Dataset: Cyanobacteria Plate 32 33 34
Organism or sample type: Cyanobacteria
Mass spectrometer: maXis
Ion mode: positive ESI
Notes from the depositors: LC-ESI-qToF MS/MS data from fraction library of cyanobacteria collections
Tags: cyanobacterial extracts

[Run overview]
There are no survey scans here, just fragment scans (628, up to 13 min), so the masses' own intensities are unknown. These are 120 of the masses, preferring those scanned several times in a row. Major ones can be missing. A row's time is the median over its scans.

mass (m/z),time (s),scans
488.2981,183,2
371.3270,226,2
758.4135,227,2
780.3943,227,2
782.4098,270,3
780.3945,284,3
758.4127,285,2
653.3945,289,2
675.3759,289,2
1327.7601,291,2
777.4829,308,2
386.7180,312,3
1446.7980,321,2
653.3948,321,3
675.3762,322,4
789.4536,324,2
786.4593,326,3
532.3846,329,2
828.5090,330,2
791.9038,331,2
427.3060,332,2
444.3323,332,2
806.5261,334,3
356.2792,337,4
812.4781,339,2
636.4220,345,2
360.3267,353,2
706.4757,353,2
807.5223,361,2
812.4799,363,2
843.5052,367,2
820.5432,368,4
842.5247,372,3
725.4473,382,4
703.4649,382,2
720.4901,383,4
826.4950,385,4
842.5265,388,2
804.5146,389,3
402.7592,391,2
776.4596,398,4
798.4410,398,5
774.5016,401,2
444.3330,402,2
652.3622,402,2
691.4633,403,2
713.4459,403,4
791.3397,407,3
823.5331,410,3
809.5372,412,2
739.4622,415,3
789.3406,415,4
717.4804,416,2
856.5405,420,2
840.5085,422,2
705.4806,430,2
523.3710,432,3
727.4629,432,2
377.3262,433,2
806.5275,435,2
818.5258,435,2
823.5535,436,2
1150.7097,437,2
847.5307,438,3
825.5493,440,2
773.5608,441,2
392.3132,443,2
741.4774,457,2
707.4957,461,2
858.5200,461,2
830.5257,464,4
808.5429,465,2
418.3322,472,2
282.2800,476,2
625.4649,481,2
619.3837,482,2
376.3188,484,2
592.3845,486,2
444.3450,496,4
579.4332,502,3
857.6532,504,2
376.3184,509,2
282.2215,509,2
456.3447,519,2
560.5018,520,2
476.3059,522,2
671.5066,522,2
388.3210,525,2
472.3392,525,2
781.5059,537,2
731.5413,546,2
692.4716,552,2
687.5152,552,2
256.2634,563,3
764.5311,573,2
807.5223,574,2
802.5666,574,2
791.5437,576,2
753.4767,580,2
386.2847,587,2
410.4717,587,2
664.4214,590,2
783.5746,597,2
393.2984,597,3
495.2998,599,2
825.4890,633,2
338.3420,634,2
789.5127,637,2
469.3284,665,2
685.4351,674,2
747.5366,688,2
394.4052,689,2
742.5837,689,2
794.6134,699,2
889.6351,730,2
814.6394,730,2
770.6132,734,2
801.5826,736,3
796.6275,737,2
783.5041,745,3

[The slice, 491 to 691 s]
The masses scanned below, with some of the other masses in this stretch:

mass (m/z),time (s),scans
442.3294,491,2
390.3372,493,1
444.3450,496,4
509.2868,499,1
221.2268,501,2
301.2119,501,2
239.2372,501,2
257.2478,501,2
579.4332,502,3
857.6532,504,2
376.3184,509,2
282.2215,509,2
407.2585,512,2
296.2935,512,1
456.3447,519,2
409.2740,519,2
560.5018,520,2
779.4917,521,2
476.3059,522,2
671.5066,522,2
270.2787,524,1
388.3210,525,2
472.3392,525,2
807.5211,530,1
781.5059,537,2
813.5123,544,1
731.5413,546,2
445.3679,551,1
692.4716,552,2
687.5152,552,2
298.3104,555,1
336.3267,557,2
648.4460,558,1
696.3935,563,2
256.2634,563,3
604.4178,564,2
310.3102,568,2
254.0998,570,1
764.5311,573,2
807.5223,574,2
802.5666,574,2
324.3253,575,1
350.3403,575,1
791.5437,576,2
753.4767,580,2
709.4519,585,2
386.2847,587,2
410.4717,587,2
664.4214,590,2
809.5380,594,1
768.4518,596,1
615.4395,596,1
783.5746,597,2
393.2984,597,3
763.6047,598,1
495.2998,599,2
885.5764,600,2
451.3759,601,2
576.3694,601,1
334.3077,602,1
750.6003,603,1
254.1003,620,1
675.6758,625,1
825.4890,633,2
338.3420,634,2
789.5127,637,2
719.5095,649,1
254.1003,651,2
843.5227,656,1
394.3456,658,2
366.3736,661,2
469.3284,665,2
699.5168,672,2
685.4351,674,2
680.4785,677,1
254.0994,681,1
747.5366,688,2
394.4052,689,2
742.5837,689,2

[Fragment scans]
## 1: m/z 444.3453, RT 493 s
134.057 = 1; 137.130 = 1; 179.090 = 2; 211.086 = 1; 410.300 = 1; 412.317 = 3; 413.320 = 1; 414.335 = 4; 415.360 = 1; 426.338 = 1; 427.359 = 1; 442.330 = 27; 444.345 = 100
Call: Precursor loses CH2O to 414.335, CH4O to 412.317. Candidate ion formulas, none certain: C23H46N3O5+ 0.53. Top candidate: [M+H]+ of C23H45N3O5. Assuming C23H46N3O5+: fragment formulas: 414.335 C22H44N3O4+, 412.317 C22H42N3O4+, 134.057 C3H8N3O3+.

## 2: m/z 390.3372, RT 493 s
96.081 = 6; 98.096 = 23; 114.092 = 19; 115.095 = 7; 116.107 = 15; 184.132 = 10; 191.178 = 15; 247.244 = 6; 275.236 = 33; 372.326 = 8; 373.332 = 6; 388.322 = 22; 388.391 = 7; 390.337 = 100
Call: Ion C25H44NO2+, likely [M+H]+ of C25H43NO2; structure open.
Assigned peaks:
390.337: C25H44NO2+ precursor
373.332: C25H43NO+•
372.326: C25H42NO+
275.236: C19H31O+
184.132: C10H18NO2+
116.107: C6H14NO+
114.092: C6H12NO+
98.096: C6H12N+
96.081: C6H10N+

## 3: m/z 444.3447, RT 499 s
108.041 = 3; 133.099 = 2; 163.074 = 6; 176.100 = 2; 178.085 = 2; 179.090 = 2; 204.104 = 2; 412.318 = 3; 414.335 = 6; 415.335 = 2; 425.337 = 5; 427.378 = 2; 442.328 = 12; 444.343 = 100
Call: Precursor loses CH2O to 414.335, CH4O to 412.318.

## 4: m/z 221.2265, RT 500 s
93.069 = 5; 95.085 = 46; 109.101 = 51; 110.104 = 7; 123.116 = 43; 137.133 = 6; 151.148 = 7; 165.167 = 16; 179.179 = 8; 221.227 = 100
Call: Composition C16H29+; not identified further.
Assigned peaks:
221.227: C16H29+ precursor
179.179: C13H23+
151.148: C11H19+
137.133: C10H17+
123.116: C9H15+
109.101: C8H13+
95.085: C7H11+
93.069: C7H9+

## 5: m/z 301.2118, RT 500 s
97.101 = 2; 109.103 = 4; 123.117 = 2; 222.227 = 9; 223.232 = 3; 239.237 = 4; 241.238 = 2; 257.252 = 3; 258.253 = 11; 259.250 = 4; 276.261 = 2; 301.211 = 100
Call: Fragments with one fitting formula: 123.117 C9H15+, 97.101 C7H13+.

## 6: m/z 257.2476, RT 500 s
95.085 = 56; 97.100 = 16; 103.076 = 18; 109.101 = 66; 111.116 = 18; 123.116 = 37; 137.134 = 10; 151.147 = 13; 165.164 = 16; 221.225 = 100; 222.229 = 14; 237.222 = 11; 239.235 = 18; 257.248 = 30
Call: Composition C16H33O2+; not identified further.
Assigned peaks:
257.248: C16H33O2+ precursor
239.235: C16H31O+
221.225: C16H29+
123.116: C9H15+
109.101: C8H13+
103.076: C5H11O2+
97.100: C7H13+
95.085: C7H11+

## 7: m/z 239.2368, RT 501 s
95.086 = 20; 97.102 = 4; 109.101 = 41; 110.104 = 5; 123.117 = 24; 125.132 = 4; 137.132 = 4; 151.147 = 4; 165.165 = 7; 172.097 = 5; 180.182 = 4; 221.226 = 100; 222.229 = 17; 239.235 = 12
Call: Ion C16H31O+, likely [M+H]+ of C16H30O; structure open.
Assigned peaks:
239.235: C16H31O+ precursor
221.226: C16H29+
165.165: C12H21+
123.117: C9H15+
109.101: C8H13+
97.102: C7H13+
95.086: C7H11+

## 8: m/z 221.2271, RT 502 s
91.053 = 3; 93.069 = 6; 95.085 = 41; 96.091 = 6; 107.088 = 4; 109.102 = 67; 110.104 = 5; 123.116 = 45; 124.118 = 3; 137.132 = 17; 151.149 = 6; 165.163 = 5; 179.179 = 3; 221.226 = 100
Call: Comes out with scan 7, and the two masses fit one molecule, C16H30O, as [M+H]+ there and [M+H-H2O]+ here. So this ion is probably C16H29+.
Assigned peaks:
221.226: C16H29+ precursor
179.179: C13H23+
165.163: C12H21+
151.149: C11H19+
137.132: C10H17+
123.116: C9H15+
109.102: C8H13+
95.085: C7H11+
93.069: C7H9+

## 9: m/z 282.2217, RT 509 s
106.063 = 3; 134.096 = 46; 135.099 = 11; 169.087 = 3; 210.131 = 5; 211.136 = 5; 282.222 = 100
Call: [M+H]+ of C20H27N; best candidate, uncertain: N-phenyl-4-(2,4,4-trimethylpentan-2-yl)aniline, CC(C)(C)CC(C)(C)c1ccc(Nc2ccccc2)cc1. Likely class: Benzene and substituted derivatives.
Assigned peaks:
282.222: C20H28N+ precursor
211.136: C15H17N+•
134.096: C9H12N+
Possible structures for C20H27N [M+H]+ (probability):
N-phenyl-4-(2,4,4-trimethylpentan-2-yl)aniline, CC(C)(C)CC(C)(C)c1ccc(Nc2ccccc2)cc1 0.58
DBDPA, CC(C)(C)c1ccc(Nc2ccc(C(C)(C)C)cc2)cc1 0.10
4-(2-methylheptan-2-yl)-N-phenylaniline, CCCCCC(C)(C)c1ccc(Nc2ccccc2)cc1 0.06
not listed 0.26

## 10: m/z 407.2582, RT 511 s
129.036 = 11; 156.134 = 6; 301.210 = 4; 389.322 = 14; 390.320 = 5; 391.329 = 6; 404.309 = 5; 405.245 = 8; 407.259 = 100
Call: Ion formula probably C27H35O3+.

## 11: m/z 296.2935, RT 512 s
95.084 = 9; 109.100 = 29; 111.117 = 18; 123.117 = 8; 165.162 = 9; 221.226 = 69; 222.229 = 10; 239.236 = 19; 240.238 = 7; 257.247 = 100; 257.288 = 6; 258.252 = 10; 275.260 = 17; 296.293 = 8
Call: Fragments with one fitting formula: 123.117 C9H15+, 111.117 C8H15+.

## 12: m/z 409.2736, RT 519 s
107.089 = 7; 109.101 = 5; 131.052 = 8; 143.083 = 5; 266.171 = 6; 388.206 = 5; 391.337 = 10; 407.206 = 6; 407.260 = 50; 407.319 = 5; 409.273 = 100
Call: Ion formula probably C27H37O3+. A better scan would help confirm this.

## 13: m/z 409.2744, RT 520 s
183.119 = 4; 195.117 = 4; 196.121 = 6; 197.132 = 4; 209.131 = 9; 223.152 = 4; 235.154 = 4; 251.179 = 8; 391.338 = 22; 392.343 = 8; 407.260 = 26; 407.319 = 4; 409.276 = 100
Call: Ion formula probably C27H37O3+.

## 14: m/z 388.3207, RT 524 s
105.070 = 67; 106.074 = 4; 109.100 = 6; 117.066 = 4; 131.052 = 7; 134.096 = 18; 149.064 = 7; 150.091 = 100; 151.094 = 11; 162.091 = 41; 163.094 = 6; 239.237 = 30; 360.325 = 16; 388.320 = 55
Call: Ion C25H42NO2+, likely [M+H]+ of C25H41NO2; structure open.
Assigned peaks:
388.320: C25H42NO2+ precursor
360.325: C24H42NO+
239.237: C16H31O+
162.091: C10H12NO+
150.091: C9H12NO+
134.096: C9H12N+
109.100: C8H13+
105.070: C8H9+

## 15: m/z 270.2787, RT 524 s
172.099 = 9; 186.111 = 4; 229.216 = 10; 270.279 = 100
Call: Ion formula probably C17H36NO+.

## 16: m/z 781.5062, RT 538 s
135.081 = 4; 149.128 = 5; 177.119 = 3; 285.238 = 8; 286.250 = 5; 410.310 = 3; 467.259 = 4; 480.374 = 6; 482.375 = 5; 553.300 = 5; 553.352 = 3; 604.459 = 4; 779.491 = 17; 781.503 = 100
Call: Fragments with one fitting formula: 149.128 C6H17N2O2+, 135.081 C9H11O+.

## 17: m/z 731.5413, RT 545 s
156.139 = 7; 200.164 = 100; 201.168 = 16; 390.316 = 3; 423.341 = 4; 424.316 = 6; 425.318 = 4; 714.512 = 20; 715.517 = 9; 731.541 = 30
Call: Precursor loses NH3 to 714.512. Fragments with one fitting formula: 156.139 C9H18NO+.

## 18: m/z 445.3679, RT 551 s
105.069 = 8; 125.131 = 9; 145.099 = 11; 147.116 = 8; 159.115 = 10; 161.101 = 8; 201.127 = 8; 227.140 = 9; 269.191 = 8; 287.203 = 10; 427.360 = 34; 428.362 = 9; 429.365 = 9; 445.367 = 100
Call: Composition C29H49O3+; not identified further.

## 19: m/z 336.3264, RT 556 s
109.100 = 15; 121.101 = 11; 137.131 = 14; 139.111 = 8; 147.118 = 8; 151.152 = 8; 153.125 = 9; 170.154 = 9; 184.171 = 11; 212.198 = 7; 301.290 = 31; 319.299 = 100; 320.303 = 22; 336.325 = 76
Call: Ion formula probably C22H42NO+.
Assigned peaks:
336.325: C22H42NO+ precursor
319.299: C22H39O+
301.290: C22H37+
184.171: C11H22NO+
170.154: C10H20NO+
139.111: C9H15O+
137.131: C10H17+
121.101: C9H13+

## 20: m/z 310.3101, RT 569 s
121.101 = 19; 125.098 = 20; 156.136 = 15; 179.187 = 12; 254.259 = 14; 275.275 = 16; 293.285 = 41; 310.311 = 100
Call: Composition C20H40NO+; not identified further.
Assigned peaks:
310.311: C20H40NO+ precursor
293.285: C20H37O+
275.275: C20H35+
121.101: C9H13+

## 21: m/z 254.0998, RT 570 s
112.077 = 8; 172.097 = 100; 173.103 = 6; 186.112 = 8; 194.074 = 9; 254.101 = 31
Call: Ion C10H17NNaO5+, likely [M+Na]+ of C10H17NO5; structure open. Likely class: Carboxylic acids and derivatives.
Assigned peaks:
254.101: C10H17NNaO5+ precursor
186.112: C9H16NO3+
172.097: C8H14NO3+
Possible structures for C10H17NO5 [M+Na]+ (probability):
2-[acetyl(2-acetyloxyethyl)amino]ethyl acetate, CC(=O)OCCN(CCOC(C)=O)C(C)=O 0.42
(2-acetamido-3-acetyloxybutyl) acetate, CC(=O)NC(COC(C)=O)C(C)OC(C)=O 0.04
CC(=O)OCC(COC(C)=O)N(C)C(C)=O (in silico) 0.03
not listed 0.51

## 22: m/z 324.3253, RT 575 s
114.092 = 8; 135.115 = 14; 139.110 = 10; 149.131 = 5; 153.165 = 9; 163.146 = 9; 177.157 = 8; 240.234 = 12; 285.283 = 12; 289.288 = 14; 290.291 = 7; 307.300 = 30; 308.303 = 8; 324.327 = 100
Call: Likely the lipid FA 21:1 amide (C21H41NO, [M+H]+).

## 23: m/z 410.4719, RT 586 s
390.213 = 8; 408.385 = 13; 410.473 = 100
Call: Ion formula probably C28H60N+. A better scan would help confirm this.

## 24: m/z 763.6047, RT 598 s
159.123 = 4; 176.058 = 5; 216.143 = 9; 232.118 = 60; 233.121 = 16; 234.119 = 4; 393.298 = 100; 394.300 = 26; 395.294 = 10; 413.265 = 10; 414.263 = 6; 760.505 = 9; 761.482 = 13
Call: Ion formula probably C44H84NaO8+. A better scan would help confirm this. Much of the strong signal is not assigned to this ion.

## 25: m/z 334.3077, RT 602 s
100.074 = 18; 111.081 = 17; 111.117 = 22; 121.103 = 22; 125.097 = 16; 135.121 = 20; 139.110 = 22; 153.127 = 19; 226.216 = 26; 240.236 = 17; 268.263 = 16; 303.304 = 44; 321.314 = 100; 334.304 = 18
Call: Fragments with one fitting formula: 125.097 C8H13O+, 111.117 C8H15+, 111.081 C7H11O+.

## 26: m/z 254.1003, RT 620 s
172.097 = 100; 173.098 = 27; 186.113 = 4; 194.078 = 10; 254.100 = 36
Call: Ion C10H17NNaO5+, likely [M+Na]+ of C10H17NO5; structure open. Likely class: Carboxylic acids and derivatives.
Assigned peaks:
254.100: C10H17NNaO5+ precursor
194.078: C8H13NNaO3+
172.097: C8H14NO3+
Possible structures for C10H17NO5 [M+Na]+ (probability):
2-[acetyl(2-acetyloxyethyl)amino]ethyl acetate, CC(=O)OCCN(CCOC(C)=O)C(C)=O 0.42
(2-acetamido-3-acetyloxybutyl) acetate, CC(=O)NC(COC(C)=O)C(C)OC(C)=O 0.04
CC(=O)OCC(COC(C)=O)N(C)C(C)=O (in silico) 0.03
not listed 0.51

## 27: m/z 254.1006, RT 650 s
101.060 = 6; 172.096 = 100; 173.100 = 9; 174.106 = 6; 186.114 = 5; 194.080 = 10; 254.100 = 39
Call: Ion C10H17NNaO5+, likely [M+Na]+ of C10H17NO5; structure open. Likely class: Carboxylic acids and derivatives.
Assigned peaks:
254.100: C10H17NNaO5+ precursor
194.080: C8H13NNaO3+
172.096: C8H14NO3+
101.060: C5H9O2+
Possible structures for C10H17NO5 [M+Na]+ (probability):
2-[acetyl(2-acetyloxyethyl)amino]ethyl acetate, CC(=O)OCCN(CCOC(C)=O)C(C)=O 0.42
(2-acetamido-3-acetyloxybutyl) acetate, CC(=O)NC(COC(C)=O)C(C)OC(C)=O 0.04
CC(=O)OCC(COC(C)=O)N(C)C(C)=O (in silico) 0.03
not listed 0.51

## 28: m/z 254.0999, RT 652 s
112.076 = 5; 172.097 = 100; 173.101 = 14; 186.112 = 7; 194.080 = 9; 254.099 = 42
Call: Ion C10H17NNaO5+, likely [M+Na]+ of C10H17NO5; structure open.
Assigned peaks:
254.099: C10H17NNaO5+ precursor
194.080: C8H13NNaO3+
186.112: C9H16NO3+
172.097: C8H14NO3+
112.076: C6H10NO+
Possible structures for C10H17NO5 [M+Na]+ (probability):
2-[acetyl(2-acetyloxyethyl)amino]ethyl acetate, CC(=O)OCCN(CCOC(C)=O)C(C)=O 0.42
(2-acetamido-3-acetyloxybutyl) acetate, CC(=O)NC(COC(C)=O)C(C)OC(C)=O 0.04
CC(=O)OCC(COC(C)=O)N(C)C(C)=O (in silico) 0.03
not listed 0.51

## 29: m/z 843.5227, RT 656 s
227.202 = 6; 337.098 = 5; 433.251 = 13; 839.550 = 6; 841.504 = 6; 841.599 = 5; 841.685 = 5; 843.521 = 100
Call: Ion formula probably C46H76NaO12+.

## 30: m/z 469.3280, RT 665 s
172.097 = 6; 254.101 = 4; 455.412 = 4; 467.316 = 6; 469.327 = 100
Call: Ion formula probably C28H46NaO4+. This ion alone may not settle the call.

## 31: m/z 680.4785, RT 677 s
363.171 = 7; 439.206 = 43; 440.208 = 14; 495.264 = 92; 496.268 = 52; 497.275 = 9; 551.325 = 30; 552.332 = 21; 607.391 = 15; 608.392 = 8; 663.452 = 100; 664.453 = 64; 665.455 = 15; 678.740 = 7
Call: [M+NH4]+ of C42H63O4P, probably Tris(2,4-di-tert-butylphenyl)phosphate, CC(C)(C)c1ccc(OP(=O)(Oc2ccc(C(C)(C)C)cc2C(C)(C)C)Oc2ccc(C(C)(C)C)cc2C(C)(C)C)c(C(C)(C)C)c1. Likely class: Organic phosphoric acids and derivatives.
Assigned peaks:
663.452: C42H64O4P+
607.391: C38H56O4P+
551.325: C34H48O4P+
495.264: C30H40O4P+
439.206: C26H32O4P+
363.171: C20H28O4P+
Possible structures for C42H63O4P [M+NH4]+ (probability):
Tris(2,4-di-tert-butylphenyl)phosphate, CC(C)(C)c1ccc(OP(=O)(Oc2ccc(C(C)(C)C)cc2C(C)(C)C)Oc2ccc(C(C)(C)C)cc2C(C)(C)C)c(C(C)(C)C)c1 0.78
not listed 0.22

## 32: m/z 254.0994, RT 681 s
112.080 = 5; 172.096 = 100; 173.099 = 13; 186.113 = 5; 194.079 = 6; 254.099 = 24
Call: Ion C10H17NNaO5+, likely [M+Na]+ of C10H17NO5; structure open. Likely class: Carboxylic acids and derivatives.
Assigned peaks:
254.099: C10H17NNaO5+ precursor
194.079: C8H13NNaO3+
186.113: C9H16NO3+
172.096: C8H14NO3+
Possible structures for C10H17NO5 [M+Na]+ (probability):
2-[acetyl(2-acetyloxyethyl)amino]ethyl acetate, CC(=O)OCCN(CCOC(C)=O)C(C)=O 0.42
(2-acetamido-3-acetyloxybutyl) acetate, CC(=O)NC(COC(C)=O)C(C)OC(C)=O 0.04
CC(=O)OCC(COC(C)=O)N(C)C(C)=O (in silico) 0.03
not listed 0.51

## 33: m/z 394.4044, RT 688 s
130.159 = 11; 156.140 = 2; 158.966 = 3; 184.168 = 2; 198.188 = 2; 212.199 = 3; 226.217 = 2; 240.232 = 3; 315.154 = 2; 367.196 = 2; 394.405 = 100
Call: Ion C26H52NO+, likely [M+H]+ of C26H51NO; structure open.

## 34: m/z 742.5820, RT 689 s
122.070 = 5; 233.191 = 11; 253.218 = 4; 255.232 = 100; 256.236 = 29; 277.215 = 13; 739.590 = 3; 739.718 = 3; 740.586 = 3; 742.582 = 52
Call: Ion formula probably C42H80NO9+.
Assigned peaks:
742.582: C42H80NO9+ precursor
277.215: C18H29O2+
255.232: C16H31O2+
233.191: C16H25O+
Possible structures for C42H76O9 [M+NH4]+ (probability):
CCCCCCCCCCCCCC(=O)OCCOCCOCCOCCOCCOCCOCCOc1ccc(CCCCCCCC)cc1 (in silico) 0.23
not listed 0.77

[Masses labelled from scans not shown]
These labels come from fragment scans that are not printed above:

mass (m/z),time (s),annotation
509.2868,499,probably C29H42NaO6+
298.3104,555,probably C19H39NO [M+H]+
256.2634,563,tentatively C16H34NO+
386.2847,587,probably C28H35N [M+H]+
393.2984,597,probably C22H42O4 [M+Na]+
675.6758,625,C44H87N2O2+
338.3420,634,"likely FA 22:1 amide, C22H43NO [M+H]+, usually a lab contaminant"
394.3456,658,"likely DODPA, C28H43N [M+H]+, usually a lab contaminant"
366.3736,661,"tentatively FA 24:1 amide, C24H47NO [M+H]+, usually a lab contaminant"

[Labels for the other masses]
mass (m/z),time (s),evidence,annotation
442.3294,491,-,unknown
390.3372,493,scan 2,probably C25H43NO2 [M+H]+
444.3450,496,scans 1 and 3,unknown
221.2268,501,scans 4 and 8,C16H29+
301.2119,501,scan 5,unknown
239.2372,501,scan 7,probably C16H30O [M+H]+
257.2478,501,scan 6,C16H33O2+
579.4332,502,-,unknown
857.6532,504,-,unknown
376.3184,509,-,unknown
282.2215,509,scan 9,"tentatively N-phenyl-4-(2,4,4-trimethylpentan-2-yl)aniline, C20H27N [M+H]+, usually a lab contaminant"
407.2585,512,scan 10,tentatively C27H35O3+
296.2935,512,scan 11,unknown
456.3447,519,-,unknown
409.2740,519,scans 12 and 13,tentatively C27H37O3+
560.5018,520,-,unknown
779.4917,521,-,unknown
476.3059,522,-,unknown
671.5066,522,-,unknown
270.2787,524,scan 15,tentatively C17H36NO+
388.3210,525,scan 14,probably C25H41NO2 [M+H]+
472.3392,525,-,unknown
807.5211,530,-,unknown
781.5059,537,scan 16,unknown
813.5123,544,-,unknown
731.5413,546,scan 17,unknown
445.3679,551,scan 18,probably C29H49O3+
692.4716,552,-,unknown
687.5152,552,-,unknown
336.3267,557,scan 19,tentatively C22H42NO+
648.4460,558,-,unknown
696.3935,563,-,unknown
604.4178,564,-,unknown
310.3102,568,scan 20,C20H40NO+
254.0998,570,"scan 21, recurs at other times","probably C10H17NO5 [M+Na]+ (perhaps background, or a peak's tail)"
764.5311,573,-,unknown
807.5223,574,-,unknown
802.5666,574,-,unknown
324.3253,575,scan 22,"likely FA 21:1 amide, C21H41NO [M+H]+, usually a lab contaminant"
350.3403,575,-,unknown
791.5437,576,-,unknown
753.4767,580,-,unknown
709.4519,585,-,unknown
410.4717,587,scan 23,tentatively C28H60N+
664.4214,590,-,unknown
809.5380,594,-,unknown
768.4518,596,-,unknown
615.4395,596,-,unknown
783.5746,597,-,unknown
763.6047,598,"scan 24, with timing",probably [2M+Na]+ of the molecule that gives 393.2984 (C22H42O4)
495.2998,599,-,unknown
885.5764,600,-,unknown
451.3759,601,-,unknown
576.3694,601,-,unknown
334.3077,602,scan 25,unknown
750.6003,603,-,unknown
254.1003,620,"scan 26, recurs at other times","probably C10H17NO5 [M+Na]+ (perhaps background, or a peak's tail)"
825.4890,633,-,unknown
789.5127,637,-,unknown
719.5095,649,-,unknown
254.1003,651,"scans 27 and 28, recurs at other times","probably C10H17NO5 [M+Na]+ (perhaps background, or a peak's tail)"
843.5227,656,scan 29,tentatively C46H76NaO12+
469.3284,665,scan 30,tentatively C28H46NaO4+
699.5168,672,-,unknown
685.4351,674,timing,"probably [M+Na]+ of the molecule that gives 680.4785 (likely Tris(2,4-di-tert-butylphenyl)phosphate), usually a lab contaminant"
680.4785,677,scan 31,"likely Tris(2,4-di-tert-butylphenyl)phosphate, C42H63O4P [M+NH4]+, usually a lab contaminant"
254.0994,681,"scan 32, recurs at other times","probably C10H17NO5 [M+Na]+ (perhaps background, or a peak's tail)"
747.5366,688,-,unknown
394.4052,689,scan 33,probably C26H51NO [M+H]+
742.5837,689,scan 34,tentatively C42H80NO9+

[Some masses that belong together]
- At 597 s, 2 masses probably come from one molecule, C22H42O4: 393.2984 [M+Na]+ and 763.6047 [2M+Na]+.
- At 677 s, 2 masses probably come from one molecule, likely Tris(2,4-di-tert-butylphenyl)phosphate (C42H63O4P), usually a lab contaminant: 680.4785 [M+NH4]+ and 685.4351 [M+Na]+.